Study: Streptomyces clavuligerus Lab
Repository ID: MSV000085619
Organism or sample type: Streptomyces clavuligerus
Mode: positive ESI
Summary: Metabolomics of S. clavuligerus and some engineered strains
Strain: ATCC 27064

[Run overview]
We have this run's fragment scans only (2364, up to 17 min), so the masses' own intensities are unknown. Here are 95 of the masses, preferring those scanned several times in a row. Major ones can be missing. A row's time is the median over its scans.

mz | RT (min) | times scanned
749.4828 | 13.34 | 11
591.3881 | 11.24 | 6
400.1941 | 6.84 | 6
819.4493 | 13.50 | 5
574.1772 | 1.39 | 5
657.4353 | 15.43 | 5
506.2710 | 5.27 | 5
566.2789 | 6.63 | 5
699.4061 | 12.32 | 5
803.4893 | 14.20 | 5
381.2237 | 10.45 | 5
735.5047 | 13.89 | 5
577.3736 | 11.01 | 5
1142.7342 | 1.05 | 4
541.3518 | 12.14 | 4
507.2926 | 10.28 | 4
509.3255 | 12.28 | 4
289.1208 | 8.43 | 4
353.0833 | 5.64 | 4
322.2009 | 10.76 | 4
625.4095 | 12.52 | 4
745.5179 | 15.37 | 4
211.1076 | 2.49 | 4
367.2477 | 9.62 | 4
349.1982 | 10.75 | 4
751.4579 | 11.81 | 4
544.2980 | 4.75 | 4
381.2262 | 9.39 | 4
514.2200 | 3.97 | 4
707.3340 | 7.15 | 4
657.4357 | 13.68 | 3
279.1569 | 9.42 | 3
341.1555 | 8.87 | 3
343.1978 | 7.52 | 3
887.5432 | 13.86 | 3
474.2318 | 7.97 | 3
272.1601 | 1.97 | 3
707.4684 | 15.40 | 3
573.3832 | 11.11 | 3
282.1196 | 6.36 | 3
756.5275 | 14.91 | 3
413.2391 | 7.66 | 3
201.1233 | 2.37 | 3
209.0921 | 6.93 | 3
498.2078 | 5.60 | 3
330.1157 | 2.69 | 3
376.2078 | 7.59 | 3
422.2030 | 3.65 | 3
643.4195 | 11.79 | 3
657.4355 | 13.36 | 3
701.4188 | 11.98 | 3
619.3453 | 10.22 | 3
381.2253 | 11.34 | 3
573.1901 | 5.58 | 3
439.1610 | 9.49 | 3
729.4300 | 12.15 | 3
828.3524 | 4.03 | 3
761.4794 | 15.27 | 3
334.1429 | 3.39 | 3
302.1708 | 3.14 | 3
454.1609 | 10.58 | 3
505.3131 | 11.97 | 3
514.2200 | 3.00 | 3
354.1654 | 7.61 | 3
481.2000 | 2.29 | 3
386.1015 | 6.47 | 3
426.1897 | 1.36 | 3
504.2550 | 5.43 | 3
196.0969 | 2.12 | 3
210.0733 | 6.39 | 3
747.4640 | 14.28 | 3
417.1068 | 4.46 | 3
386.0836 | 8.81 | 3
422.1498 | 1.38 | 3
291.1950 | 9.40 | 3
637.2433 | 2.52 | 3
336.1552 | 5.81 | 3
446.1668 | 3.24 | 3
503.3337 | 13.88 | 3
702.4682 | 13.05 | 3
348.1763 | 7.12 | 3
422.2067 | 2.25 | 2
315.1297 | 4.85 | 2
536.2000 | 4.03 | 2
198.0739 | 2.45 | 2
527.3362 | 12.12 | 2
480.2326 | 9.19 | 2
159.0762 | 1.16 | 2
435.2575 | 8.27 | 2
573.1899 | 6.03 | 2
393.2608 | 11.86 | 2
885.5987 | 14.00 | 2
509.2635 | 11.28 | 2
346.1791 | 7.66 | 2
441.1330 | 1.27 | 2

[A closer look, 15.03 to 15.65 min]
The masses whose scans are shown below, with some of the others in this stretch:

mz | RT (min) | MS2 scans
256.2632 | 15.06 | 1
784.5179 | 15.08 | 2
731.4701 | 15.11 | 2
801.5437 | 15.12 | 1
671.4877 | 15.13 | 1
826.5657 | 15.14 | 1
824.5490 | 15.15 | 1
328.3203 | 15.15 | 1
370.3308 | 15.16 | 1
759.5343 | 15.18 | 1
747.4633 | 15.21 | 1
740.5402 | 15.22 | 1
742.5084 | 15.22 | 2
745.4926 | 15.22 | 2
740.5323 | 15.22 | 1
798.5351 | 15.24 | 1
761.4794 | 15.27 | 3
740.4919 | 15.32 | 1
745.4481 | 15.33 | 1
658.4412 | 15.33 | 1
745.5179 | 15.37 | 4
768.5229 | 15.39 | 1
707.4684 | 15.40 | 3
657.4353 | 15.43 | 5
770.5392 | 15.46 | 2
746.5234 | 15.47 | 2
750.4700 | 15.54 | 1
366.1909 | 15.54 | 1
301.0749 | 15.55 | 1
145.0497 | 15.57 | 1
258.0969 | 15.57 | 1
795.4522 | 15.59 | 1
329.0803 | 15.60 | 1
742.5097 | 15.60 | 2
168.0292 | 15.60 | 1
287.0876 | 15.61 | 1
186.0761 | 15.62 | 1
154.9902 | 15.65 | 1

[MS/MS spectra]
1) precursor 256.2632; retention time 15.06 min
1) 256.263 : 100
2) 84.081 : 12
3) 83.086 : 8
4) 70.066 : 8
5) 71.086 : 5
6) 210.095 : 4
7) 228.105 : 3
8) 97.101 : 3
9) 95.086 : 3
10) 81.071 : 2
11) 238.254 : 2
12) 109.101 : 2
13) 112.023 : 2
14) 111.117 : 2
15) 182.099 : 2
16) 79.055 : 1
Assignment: Ion C16H34NO+, likely [M+H]+ of C16H33NO; structure open. (p = 0.79).
Ranked candidates for C16H33NO [M+H]+: 0.10 CCCCCCCCCCCCCC=CCNO (in silico) | 0.90 not listed
Annotated peaks: 256.263 C16H34NO+ (precursor) | 238.254 C16H32N+ (H2O lost) | 111.117 C8H15+ | 109.101 C8H13+ | 97.101 C7H13+ | 95.086 C7H11+ | 84.081 C5H10N+ | 83.086 C6H11+ | 81.071 C6H9+ | 79.055 C6H7+ | 71.086 C5H11+ | 70.066 C4H8N+

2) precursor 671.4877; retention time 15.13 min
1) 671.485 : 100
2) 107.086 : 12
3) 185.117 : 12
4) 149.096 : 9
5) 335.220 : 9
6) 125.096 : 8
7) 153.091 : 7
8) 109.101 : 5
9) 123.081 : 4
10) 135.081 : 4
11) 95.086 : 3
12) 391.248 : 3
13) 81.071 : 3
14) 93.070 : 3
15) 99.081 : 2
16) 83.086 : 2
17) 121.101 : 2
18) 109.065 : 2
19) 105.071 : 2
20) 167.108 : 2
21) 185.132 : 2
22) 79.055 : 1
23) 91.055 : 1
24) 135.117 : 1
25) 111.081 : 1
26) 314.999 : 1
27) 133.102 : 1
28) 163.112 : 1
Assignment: Best ion formula, uncertain: C41H67O7+. (p = 0.57).
Annotated peaks: 671.485 C41H67O7+ (precursor) | 391.248 C23H35O5+ | 185.132 C14H17+ | 185.117 C10H17O3+ | 167.108 C10H15O2+ | 163.112 C11H15O+ | 153.091 C9H13O2+ | 149.096 C10H13O+ | 135.117 C10H15+ | 135.081 C9H11O+ | 133.102 C10H13+ | 125.096 C8H13O+ | 123.081 C8H11O+ | 121.101 C9H13+ | 111.081 C7H11O+ | 109.101 C8H13+ | 109.065 C7H9O+ | 107.086 C8H11+ | 105.071 C8H9+ | 99.081 C6H11O+ | 95.086 C7H11+ | 93.070 C7H9+ | 91.055 C7H7+ | 83.086 C6H11+ | 81.071 C6H9+ | 79.055 C6H7+

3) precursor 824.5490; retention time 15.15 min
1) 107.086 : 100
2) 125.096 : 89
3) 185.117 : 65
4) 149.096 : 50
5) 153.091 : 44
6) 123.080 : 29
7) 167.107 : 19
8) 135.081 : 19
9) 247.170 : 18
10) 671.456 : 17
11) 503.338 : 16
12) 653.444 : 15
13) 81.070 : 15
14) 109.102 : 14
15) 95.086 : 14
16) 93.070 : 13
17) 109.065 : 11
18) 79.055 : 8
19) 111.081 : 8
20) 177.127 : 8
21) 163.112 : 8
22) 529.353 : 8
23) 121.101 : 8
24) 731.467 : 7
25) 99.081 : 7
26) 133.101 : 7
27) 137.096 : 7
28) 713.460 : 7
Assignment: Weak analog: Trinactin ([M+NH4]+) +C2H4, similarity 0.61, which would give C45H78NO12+. Small ions: 163.112 C11H15O+, 149.096 C10H13O+, 137.096 C9H13O+, 135.081 C9H11O+, 133.101 C10H13+, 125.096 C8H13O+, 123.080 C8H11O+, 121.101 C9H13+, 111.081 C7H11O+, 109.065 C7H9O+, 107.086 C8H11+, 99.081 C6H11O+, 93.070 C7H9+, 81.070 C6H9+.

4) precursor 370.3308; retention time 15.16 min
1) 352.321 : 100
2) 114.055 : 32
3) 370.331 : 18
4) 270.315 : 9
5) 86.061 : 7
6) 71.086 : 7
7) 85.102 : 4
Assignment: The ion is C22H44NO3+. (p = 0.99).
Annotated peaks: 370.331 C22H44NO3+ (precursor) | 352.321 C22H42NO2+ (H2O lost) | 270.315 C18H40N+ | 114.055 C5H8NO2+ | 86.061 C4H8NO+ | 85.102 C6H13+ | 71.086 C5H11+

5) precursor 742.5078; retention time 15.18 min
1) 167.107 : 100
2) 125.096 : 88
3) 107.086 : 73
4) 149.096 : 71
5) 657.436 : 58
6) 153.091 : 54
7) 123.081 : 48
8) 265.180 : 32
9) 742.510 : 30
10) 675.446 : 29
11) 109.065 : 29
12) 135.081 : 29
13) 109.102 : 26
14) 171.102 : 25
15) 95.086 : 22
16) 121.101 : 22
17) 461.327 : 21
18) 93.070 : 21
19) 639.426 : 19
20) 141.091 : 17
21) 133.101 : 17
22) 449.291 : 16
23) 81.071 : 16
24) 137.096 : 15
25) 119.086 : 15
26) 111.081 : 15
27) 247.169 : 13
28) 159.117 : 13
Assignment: [M+NH4]+ of C40H68O11: Nigericin, COC1CC(CC2CCC(C)C(C(C)C(=O)O)O2)OC2(OC(C)(C3CCC(C)(C4OC(C5OC(O)(CO)C(C)CC5C)CC4C)O3)CC2C)C1C, or an isomer much like it. (p = 0.93).
Ranked candidates for C40H68O11 [M+NH4]+: 0.40 Nigericin, COC1CC(CC2CCC(C)C(C(C)C(=O)O)O2)OC2(OC(C)(C3CCC(C)(C4OC(C5OC(O)(CO)C(C)CC5C)CC4C)O3)CC2C)C1C | 0.12 Abierixin, COC1CC(CC(O)CCC(C)C=C(C)C(=O)O)OC2(OC(C)(C3CCC(C)(C4OC(C5OC(O)(CO)C(C)CC5C)CC4C)O3)CC2C)C1C | 0.04 CC1CC(C)C(O)(CO)OC1C1CC(C)C(C2(C)CCC(C3(C)CC(C)C4(OC(CC5CCC(C)C(C(C)C(=O)O)O5)CC(CO)C4C)O3)O2)O1 | 0.44 not listed
Annotated peaks: 742.510 C40H72NO11+ (precursor) | 675.446 C39H63O9+ | 657.436 C39H61O8+ | 639.426 C39H59O7+ | 461.327 C28H45O5+ | 449.291 C26H41O6+ | 265.180 C16H25O3+ | 171.102 C9H15O3+ | 167.107 C10H15O2+ | 159.117 C12H15+ | 153.091 C9H13O2+ | 149.096 C10H13O+ | 141.091 C8H13O2+ | 137.096 C9H13O+ | 135.081 C9H11O+ | 133.101 C10H13+ | 125.096 C8H13O+ | 123.081 C8H11O+ | 121.101 C9H13+ | 119.086 C9H11+ | 111.081 C7H11O+ | 109.102 C8H13+ | 109.065 C7H9O+ | 107.086 C8H11+ | 95.086 C7H11+ | 93.070 C7H9+ | 81.071 C6H9+

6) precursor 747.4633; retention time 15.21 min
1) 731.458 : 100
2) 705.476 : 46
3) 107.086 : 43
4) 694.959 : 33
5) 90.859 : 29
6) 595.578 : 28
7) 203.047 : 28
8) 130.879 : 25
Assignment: Appears at about the same time as scan 5, and the two masses fit one molecule, C40H68O11, as [M+NH4]+ there and [M+Na]+ here. The ion is then C40H68NaO11+.

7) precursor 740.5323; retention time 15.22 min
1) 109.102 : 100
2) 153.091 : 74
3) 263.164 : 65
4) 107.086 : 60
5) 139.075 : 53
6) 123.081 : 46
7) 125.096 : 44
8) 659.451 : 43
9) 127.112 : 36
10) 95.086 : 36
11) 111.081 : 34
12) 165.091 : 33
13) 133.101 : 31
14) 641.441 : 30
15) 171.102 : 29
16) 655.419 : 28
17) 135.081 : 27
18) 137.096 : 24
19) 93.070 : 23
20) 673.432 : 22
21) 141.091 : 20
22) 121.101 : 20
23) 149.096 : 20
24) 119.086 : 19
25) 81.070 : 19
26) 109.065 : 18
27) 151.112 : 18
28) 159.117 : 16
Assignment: Ion C41H74NO10+, likely [M+NH4]+ of C41H70O10; structure open. A better scan would help confirm this. (p = 0.74).
Annotated peaks: 659.451 C39H63O8+ | 641.441 C39H61O7+ | 263.164 C16H23O3+ | 171.102 C9H15O3+ | 165.091 C10H13O2+ | 159.117 C12H15+ | 153.091 C9H13O2+ | 151.112 C10H15O+ | 149.096 C10H13O+ | 141.091 C8H13O2+ | 139.075 C8H11O2+ | 137.096 C9H13O+ | 135.081 C9H11O+ | 133.101 C10H13+ | 127.112 C8H15O+ | 125.096 C8H13O+ | 123.081 C8H11O+ | 121.101 C9H13+ | 119.086 C9H11+ | 111.081 C7H11O+ | 109.102 C8H13+ | 109.065 C7H9O+ | 107.086 C8H11+ | 95.086 C7H11+ | 93.070 C7H9+ | 81.070 C6H9+

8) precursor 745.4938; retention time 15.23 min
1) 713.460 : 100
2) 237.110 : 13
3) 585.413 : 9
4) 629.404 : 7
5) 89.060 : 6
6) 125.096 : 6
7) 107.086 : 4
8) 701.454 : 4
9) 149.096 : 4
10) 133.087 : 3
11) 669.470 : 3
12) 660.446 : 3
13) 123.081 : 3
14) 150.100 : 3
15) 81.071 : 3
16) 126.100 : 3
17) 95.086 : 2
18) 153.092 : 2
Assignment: Small ions: 125.096 C8H13O+, 89.060 C4H9O2+.

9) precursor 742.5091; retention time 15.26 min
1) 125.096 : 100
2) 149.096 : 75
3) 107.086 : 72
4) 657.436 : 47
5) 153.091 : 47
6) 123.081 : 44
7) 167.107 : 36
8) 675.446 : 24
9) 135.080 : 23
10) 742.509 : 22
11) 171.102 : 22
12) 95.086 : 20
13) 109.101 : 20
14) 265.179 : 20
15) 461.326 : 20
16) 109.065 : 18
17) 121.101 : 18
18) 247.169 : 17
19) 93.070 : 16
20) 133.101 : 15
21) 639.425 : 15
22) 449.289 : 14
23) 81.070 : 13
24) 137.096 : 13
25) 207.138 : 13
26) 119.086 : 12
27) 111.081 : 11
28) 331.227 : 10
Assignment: [M+NH4]+ of C40H68O11: Nigericin, COC1CC(CC2CCC(C)C(C(C)C(=O)O)O2)OC2(OC(C)(C3CCC(C)(C4OC(C5OC(O)(CO)C(C)CC5C)CC4C)O3)CC2C)C1C, or an isomer much like it. (p = 0.93).
Ranked candidates for C40H68O11 [M+NH4]+: 0.40 Nigericin, COC1CC(CC2CCC(C)C(C(C)C(=O)O)O2)OC2(OC(C)(C3CCC(C)(C4OC(C5OC(O)(CO)C(C)CC5C)CC4C)O3)CC2C)C1C | 0.12 Abierixin, COC1CC(CC(O)CCC(C)C=C(C)C(=O)O)OC2(OC(C)(C3CCC(C)(C4OC(C5OC(O)(CO)C(C)CC5C)CC4C)O3)CC2C)C1C | 0.04 CC1CC(C)C(O)(CO)OC1C1CC(C)C(C2(C)CCC(C3(C)CC(C)C4(OC(CC5CCC(C)C(C(C)C(=O)O)O5)CC(CO)C4C)O3)O2)O1 | 0.44 not listed
Annotated peaks: 742.509 C40H72NO11+ (precursor) | 675.446 C39H63O9+ | 657.436 C39H61O8+ | 639.425 C39H59O7+ | 461.326 C28H45O5+ | 449.289 C26H41O6+ | 331.227 C21H31O3+ | 265.179 C16H25O3+ | 247.169 C16H23O2+ | 207.138 C13H19O2+ | 171.102 C9H15O3+ | 167.107 C10H15O2+ | 153.091 C9H13O2+ | 149.096 C10H13O+ | 137.096 C9H13O+ | 135.080 C9H11O+ | 133.101 C10H13+ | 125.096 C8H13O+ | 123.081 C8H11O+ | 121.101 C9H13+ | 119.086 C9H11+ | 111.081 C7H11O+ | 109.101 C8H13+ | 109.065 C7H9O+ | 107.086 C8H11+ | 95.086 C7H11+ | 93.070 C7H9+ | 81.070 C6H9+

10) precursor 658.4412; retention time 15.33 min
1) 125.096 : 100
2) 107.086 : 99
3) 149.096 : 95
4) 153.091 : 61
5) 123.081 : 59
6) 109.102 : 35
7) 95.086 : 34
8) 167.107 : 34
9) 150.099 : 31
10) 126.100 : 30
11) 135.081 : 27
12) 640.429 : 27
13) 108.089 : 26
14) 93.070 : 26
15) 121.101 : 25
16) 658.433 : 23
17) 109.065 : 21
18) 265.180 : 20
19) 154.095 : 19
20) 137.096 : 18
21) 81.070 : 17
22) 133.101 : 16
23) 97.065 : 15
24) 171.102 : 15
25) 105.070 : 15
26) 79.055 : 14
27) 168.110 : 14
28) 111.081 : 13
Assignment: Best ion formula, uncertain: C39H61O8+. The selected precursor is its M+1 isotope peak. (p = 0.56)

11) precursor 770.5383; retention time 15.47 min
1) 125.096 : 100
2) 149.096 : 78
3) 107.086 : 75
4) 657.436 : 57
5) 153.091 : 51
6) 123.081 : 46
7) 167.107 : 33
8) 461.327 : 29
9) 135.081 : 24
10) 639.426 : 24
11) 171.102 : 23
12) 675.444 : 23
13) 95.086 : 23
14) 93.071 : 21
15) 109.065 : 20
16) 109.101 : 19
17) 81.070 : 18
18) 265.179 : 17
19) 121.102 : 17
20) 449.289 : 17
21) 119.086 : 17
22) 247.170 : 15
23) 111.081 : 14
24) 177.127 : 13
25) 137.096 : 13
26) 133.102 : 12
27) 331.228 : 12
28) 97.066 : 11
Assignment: Ion C42H76NO11+, likely [M+NH4]+ of C42H72O11; structure open. (p = 0.81).
Annotated peaks: 657.436 C39H61O8+ | 639.426 C39H59O7+ | 461.327 C28H45O5+ | 449.289 C26H41O6+ | 331.228 C21H31O3+ | 247.170 C16H23O2+ | 177.127 C12H17O+ | 171.102 C9H15O3+ | 167.107 C10H15O2+ | 153.091 C9H13O2+ | 149.096 C10H13O+ | 137.096 C9H13O+ | 135.081 C9H11O+ | 133.102 C10H13+ | 125.096 C8H13O+ | 123.081 C8H11O+ | 121.102 C9H13+ | 119.086 C9H11+ | 111.081 C7H11O+ | 109.101 C8H13+ | 109.065 C7H9O+ | 107.086 C8H11+ | 97.066 C6H9O+ | 95.086 C7H11+ | 93.071 C7H9+ | 81.070 C6H9+

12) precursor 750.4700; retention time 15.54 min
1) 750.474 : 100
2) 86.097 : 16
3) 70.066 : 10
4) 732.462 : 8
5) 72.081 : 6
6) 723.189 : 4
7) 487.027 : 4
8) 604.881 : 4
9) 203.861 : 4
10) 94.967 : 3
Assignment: Neutral losses: H2O to 732.462. Small ions: 86.097 C5H12N+.

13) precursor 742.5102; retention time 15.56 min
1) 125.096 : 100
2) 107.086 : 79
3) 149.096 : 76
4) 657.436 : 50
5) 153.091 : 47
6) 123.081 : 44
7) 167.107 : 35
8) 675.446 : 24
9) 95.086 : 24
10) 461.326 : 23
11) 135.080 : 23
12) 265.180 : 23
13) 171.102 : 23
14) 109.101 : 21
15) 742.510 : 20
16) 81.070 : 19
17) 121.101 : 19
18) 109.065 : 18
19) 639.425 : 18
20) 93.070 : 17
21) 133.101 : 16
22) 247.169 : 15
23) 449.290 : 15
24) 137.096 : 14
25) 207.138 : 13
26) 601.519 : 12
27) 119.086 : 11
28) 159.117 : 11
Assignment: [M+NH4]+ of C40H68O11: Nigericin, COC1CC(CC2CCC(C)C(C(C)C(=O)O)O2)OC2(OC(C)(C3CCC(C)(C4OC(C5OC(O)(CO)C(C)CC5C)CC4C)O3)CC2C)C1C, or an isomer much like it. (p = 0.93).
Ranked candidates for C40H68O11 [M+NH4]+: 0.40 Nigericin, COC1CC(CC2CCC(C)C(C(C)C(=O)O)O2)OC2(OC(C)(C3CCC(C)(C4OC(C5OC(O)(CO)C(C)CC5C)CC4C)O3)CC2C)C1C | 0.12 Abierixin, COC1CC(CC(O)CCC(C)C=C(C)C(=O)O)OC2(OC(C)(C3CCC(C)(C4OC(C5OC(O)(CO)C(C)CC5C)CC4C)O3)CC2C)C1C | 0.04 CC1CC(C)C(O)(CO)OC1C1CC(C)C(C2(C)CCC(C3(C)CC(C)C4(OC(CC5CCC(C)C(C(C)C(=O)O)O5)CC(CO)C4C)O3)O2)O1 | 0.44 not listed
Annotated peaks: 742.510 C40H72NO11+ (precursor) | 675.446 C39H63O9+ | 657.436 C39H61O8+ | 639.425 C39H59O7+ | 601.519 C39H69O4+ | 461.326 C28H45O5+ | 449.290 C26H41O6+ | 265.180 C16H25O3+ | 247.169 C16H23O2+ | 207.138 C13H19O2+ | 171.102 C9H15O3+ | 167.107 C10H15O2+ | 159.117 C12H15+ | 153.091 C9H13O2+ | 149.096 C10H13O+ | 137.096 C9H13O+ | 135.080 C9H11O+ | 133.101 C10H13+ | 125.096 C8H13O+ | 123.081 C8H11O+ | 121.101 C9H13+ | 119.086 C9H11+ | 109.101 C8H13+ | 109.065 C7H9O+ | 107.086 C8H11+ | 95.086 C7H11+ | 93.070 C7H9+ | 81.070 C6H9+

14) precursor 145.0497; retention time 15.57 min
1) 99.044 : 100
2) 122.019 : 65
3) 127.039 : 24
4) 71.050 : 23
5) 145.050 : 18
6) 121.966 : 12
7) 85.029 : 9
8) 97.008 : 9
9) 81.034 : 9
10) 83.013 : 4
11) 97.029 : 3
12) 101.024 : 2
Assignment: The ion is C6H9O4+. (p = 1.00).
Annotated peaks: 145.050 C6H9O4+ (precursor) | 127.039 C6H7O3+ (H2O lost) | 99.044 C5H7O2+ (CH2O2 lost) | 85.029 C4H5O2+ (C2H4O2 lost) | 81.034 C5H5O+ (CH2O2 + H2O lost) | 71.050 C4H7O+ (C2H2O3 lost)

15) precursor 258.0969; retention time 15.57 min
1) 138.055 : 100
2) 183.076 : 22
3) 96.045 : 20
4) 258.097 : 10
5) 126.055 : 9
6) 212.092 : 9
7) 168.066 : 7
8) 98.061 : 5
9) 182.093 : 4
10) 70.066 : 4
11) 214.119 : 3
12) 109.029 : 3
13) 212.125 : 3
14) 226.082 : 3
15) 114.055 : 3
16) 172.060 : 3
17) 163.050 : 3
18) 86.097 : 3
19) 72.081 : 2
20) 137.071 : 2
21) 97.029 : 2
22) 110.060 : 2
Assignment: The ion is C11H16NO6+. (p = 0.98).
Ranked candidates for C11H17NO7 [M+H-H2O]+: 0.25 C=CC(=O)N(C(C)=O)C1C(O)OC(CO)C(O)C1O | 0.03 CC(O)=NC1C2OCC(O2)C(O)C1OC(C)C(=O)O | 0.72 not listed
Annotated peaks: 258.097 C11H16NO6+ (precursor) | 212.092 C10H14NO4+ (CH2O2 lost) | 168.066 C8H10NO3+ (C3H6O3 lost) | 138.055 C7H8NO2+ | 126.055 C6H8NO2+ | 98.061 C5H8NO+ | 96.045 C5H6NO+

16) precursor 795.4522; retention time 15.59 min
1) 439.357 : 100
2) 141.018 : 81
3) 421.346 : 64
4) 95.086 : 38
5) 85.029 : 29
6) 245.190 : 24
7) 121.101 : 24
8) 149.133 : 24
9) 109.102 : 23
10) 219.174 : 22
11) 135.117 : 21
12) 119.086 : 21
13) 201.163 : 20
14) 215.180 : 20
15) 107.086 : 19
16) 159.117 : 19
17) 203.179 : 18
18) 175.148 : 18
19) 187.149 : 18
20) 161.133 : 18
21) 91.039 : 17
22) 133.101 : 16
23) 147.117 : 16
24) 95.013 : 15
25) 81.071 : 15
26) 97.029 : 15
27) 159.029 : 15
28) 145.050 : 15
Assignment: Formula C42H66O14, ion [M+H]+. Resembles Olean-12-en-28-oic acid, 3-[(3-O-beta-D-glucopyranosyl-beta-D-glucopyranuronosyl)oxy]-, (3beta)- (CC1(C)CCC2(C(=O)O)CCC3(C)C(=CCC4C5(C)CCC(OC6OC(C(=O)O)C(O)C(OC7OC(CO)C(O)C(O)C7O)C6O)C(C)(C)C5CCC43C)C2C1) but not peak for peak; possibly an isomer.
Annotated peaks: 439.357 C30H47O2+ | 215.180 C16H23+ | 203.179 C15H23+ | 201.163 C15H21+ | 175.148 C13H19+ | 161.133 C12H17+ | 159.029 C6H7O5+ | 149.133 C11H17+ | 147.117 C11H15+ | 145.050 C6H9O4+ | 141.018 C6H5O4+ | 135.117 C10H15+ | 133.101 C10H13+ | 121.101 C9H13+ | 119.086 C9H11+ | 109.102 C8H13+ | 107.086 C8H11+ | 97.029 C5H5O2+ | 95.086 C7H11+ | 95.013 C5H3O2+ | 91.039 C3H7O3+ | 85.029 C4H5O2+ | 81.071 C6H9+

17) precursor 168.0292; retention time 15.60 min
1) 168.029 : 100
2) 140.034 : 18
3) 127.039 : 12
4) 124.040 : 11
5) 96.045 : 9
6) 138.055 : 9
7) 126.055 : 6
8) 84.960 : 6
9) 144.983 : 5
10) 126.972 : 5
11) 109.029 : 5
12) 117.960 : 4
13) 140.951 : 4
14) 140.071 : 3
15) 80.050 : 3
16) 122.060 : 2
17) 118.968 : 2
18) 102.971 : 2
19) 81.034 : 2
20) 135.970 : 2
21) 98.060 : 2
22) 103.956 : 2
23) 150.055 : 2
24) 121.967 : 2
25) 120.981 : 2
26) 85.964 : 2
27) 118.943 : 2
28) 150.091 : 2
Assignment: Ion C7H6NO4+, likely [M+H]+ of C7H5NO4; structure open.

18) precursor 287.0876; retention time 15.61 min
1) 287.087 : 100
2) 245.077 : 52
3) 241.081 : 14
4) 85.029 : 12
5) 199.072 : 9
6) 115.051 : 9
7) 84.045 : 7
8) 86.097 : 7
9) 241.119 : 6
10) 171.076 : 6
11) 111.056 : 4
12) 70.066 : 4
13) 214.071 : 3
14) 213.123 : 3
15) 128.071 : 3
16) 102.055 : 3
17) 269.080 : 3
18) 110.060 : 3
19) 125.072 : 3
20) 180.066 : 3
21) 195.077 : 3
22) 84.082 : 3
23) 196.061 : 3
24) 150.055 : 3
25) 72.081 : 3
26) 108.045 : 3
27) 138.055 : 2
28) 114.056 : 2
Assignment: The ion is C11H15N2O7+. (p = 0.99). Likely class: Carboxylic acids and derivatives.
Annotated peaks: 287.087 C11H15N2O7+ (precursor) | 245.077 C9H13N2O6+ (C2H2O lost) | 214.071 C9H12NO5+ (C2H3NO2 lost) | 199.072 C8H11N2O4+ (C3H4O3 lost) | 196.061 C9H10NO4+ (C2H5NO3 lost) | 195.077 C9H11N2O3+ (C2H4O4 lost) | 180.066 C9H10NO3+ | 171.076 C7H11N2O3+ | 150.055 C8H8NO2+ | 138.055 C7H8NO2+ | 128.071 C6H10NO2+ | 125.072 C6H9N2O+ | 115.051 C4H7N2O2+ | 114.056 C5H8NO2+ | 111.056 C5H7N2O+ | 110.060 C6H8NO+ | 108.045 C6H6NO+ | 102.055 C4H8NO2+ | 86.097 C5H12N+ | 85.029 C4H5O2+ | 84.082 C5H10N+ | 84.045 C4H6NO+ | 72.081 C4H10N+ | 70.066 C4H8N+

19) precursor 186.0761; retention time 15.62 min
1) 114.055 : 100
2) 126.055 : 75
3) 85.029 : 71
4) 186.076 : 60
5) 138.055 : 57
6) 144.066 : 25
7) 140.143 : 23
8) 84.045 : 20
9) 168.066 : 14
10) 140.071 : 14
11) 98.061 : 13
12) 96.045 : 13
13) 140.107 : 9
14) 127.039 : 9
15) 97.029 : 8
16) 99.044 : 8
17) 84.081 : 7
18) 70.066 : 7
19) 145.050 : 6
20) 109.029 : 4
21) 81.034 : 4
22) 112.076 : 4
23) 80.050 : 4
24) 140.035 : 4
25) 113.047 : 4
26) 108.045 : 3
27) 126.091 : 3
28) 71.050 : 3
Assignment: The ion is C8H12NO4+. (p = 1.00).
Annotated peaks: 186.076 C8H12NO4+ (precursor) | 168.066 C8H10NO3+ (H2O lost) | 145.050 C6H9O4+ (C2H3N lost) | 144.066 C6H10NO3+ (C2H2O lost) | 140.071 C7H10NO2+ (CH2O2 lost) | 138.055 C7H8NO2+ (CH4O2 lost) | 127.039 C6H7O3+ (C2H5NO lost) | 126.055 C6H8NO2+ (C2H4O2 lost) | 114.055 C5H8NO2+ (C3H4O2 lost) | 112.076 C6H10NO+ (C2H2O3 lost) | 109.029 C6H5O2+ (C2H7NO2 lost) | 99.044 C5H7O2+ (C3H5NO2 lost) | 98.061 C5H8NO+ (C3H4O3 lost) | 97.029 C5H5O2+ (C3H7NO2 lost) | 96.045 C5H6NO+ (C3H6O3 lost) | 85.029 C4H5O2+ | 84.081 C5H10N+ | 84.045 C4H6NO+ | 81.034 C5H5O+ | 80.050 C5H6N+ | 70.066 C4H8N+

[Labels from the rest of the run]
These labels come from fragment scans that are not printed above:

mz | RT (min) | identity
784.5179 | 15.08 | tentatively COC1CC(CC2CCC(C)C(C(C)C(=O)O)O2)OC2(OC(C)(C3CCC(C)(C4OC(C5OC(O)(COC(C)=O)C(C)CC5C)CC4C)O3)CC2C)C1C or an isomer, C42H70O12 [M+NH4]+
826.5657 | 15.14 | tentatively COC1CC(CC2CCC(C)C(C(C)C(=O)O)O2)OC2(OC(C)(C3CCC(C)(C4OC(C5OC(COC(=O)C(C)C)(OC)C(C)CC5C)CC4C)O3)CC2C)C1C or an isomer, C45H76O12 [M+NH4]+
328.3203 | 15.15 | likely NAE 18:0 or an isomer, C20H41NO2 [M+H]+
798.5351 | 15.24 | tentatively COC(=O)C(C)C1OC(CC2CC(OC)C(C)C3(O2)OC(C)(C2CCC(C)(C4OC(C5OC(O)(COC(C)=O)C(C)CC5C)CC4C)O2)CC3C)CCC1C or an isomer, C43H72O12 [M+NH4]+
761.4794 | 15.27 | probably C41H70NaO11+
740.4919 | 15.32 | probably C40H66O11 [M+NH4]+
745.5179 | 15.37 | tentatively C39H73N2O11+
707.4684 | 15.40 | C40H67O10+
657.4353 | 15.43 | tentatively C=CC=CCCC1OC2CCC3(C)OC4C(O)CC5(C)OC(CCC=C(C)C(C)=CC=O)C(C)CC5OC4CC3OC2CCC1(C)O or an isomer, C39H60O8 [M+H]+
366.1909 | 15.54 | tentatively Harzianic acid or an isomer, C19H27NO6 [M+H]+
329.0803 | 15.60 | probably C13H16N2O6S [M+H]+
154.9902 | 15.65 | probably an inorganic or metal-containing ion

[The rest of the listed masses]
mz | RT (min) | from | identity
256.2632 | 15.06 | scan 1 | probably C16H33NO [M+H]+
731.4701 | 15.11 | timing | probably [M+H-2H2O]+ of the molecule that gives 784.5179 (C42H70O12)
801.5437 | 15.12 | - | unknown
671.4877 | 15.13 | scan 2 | tentatively C41H67O7+
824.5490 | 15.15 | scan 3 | unknown
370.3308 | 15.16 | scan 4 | C22H44NO3+
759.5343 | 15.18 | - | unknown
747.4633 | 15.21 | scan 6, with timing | probably [M+Na]+ of the molecule that gives 742.5084 (Nigericin or an isomer)
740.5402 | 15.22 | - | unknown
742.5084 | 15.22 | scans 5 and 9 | Nigericin or an isomer, C40H68O11 [M+NH4]+
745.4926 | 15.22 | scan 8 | unknown
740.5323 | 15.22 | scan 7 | probably C41H70O10 [M+NH4]+
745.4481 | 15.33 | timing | probably [M+Na]+ of the molecule that gives 740.4919 (C40H66O11)
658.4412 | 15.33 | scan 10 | perhaps an isotope peak of C39H61O8+
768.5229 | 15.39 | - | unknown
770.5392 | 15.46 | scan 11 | probably C42H72O11 [M+NH4]+
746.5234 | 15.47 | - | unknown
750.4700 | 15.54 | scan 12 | unknown
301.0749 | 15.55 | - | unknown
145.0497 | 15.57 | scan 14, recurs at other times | C6H9O4+ (perhaps background, or a peak's tail)
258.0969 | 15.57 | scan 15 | C11H16NO6+
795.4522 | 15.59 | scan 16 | tentatively Olean-12-en-28-oic acid, 3-[(3-O-beta-D-glucopyranosyl-beta-D-glucopyranuronosyl)oxy]-, (3beta)- or an isomer, C42H66O14 [M+H]+
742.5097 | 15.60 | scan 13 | Nigericin or an isomer, C40H68O11 [M+NH4]+
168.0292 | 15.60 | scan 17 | probably C7H5NO4 [M+H]+
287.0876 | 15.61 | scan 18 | C11H15N2O7+
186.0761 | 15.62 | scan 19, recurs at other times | C8H12NO4+ (perhaps background, or a peak's tail)

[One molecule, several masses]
- At 15.08 min, 2 masses probably come from one molecule, tentatively COC1CC(CC2CCC(C)C(C(C)C(=O)O)O2)OC2(OC(C)(C3CCC(C)(C4OC(C5OC(O)(COC(C)=O)C(C)CC5C)CC4C)O3)CC2C)C1C or an isomer (C42H70O12): 784.5179 [M+NH4]+ and 731.4701 [M+H-2H2O]+.
- At 15.22 min, 2 masses probably come from one molecule, Nigericin or an isomer (C40H68O11): 742.5084 [M+NH4]+ and 747.4633 [M+Na]+.
- At 15.32 min, 2 masses probably come from one molecule, C40H66O11: 740.4919 [M+NH4]+ and 745.4481 [M+Na]+.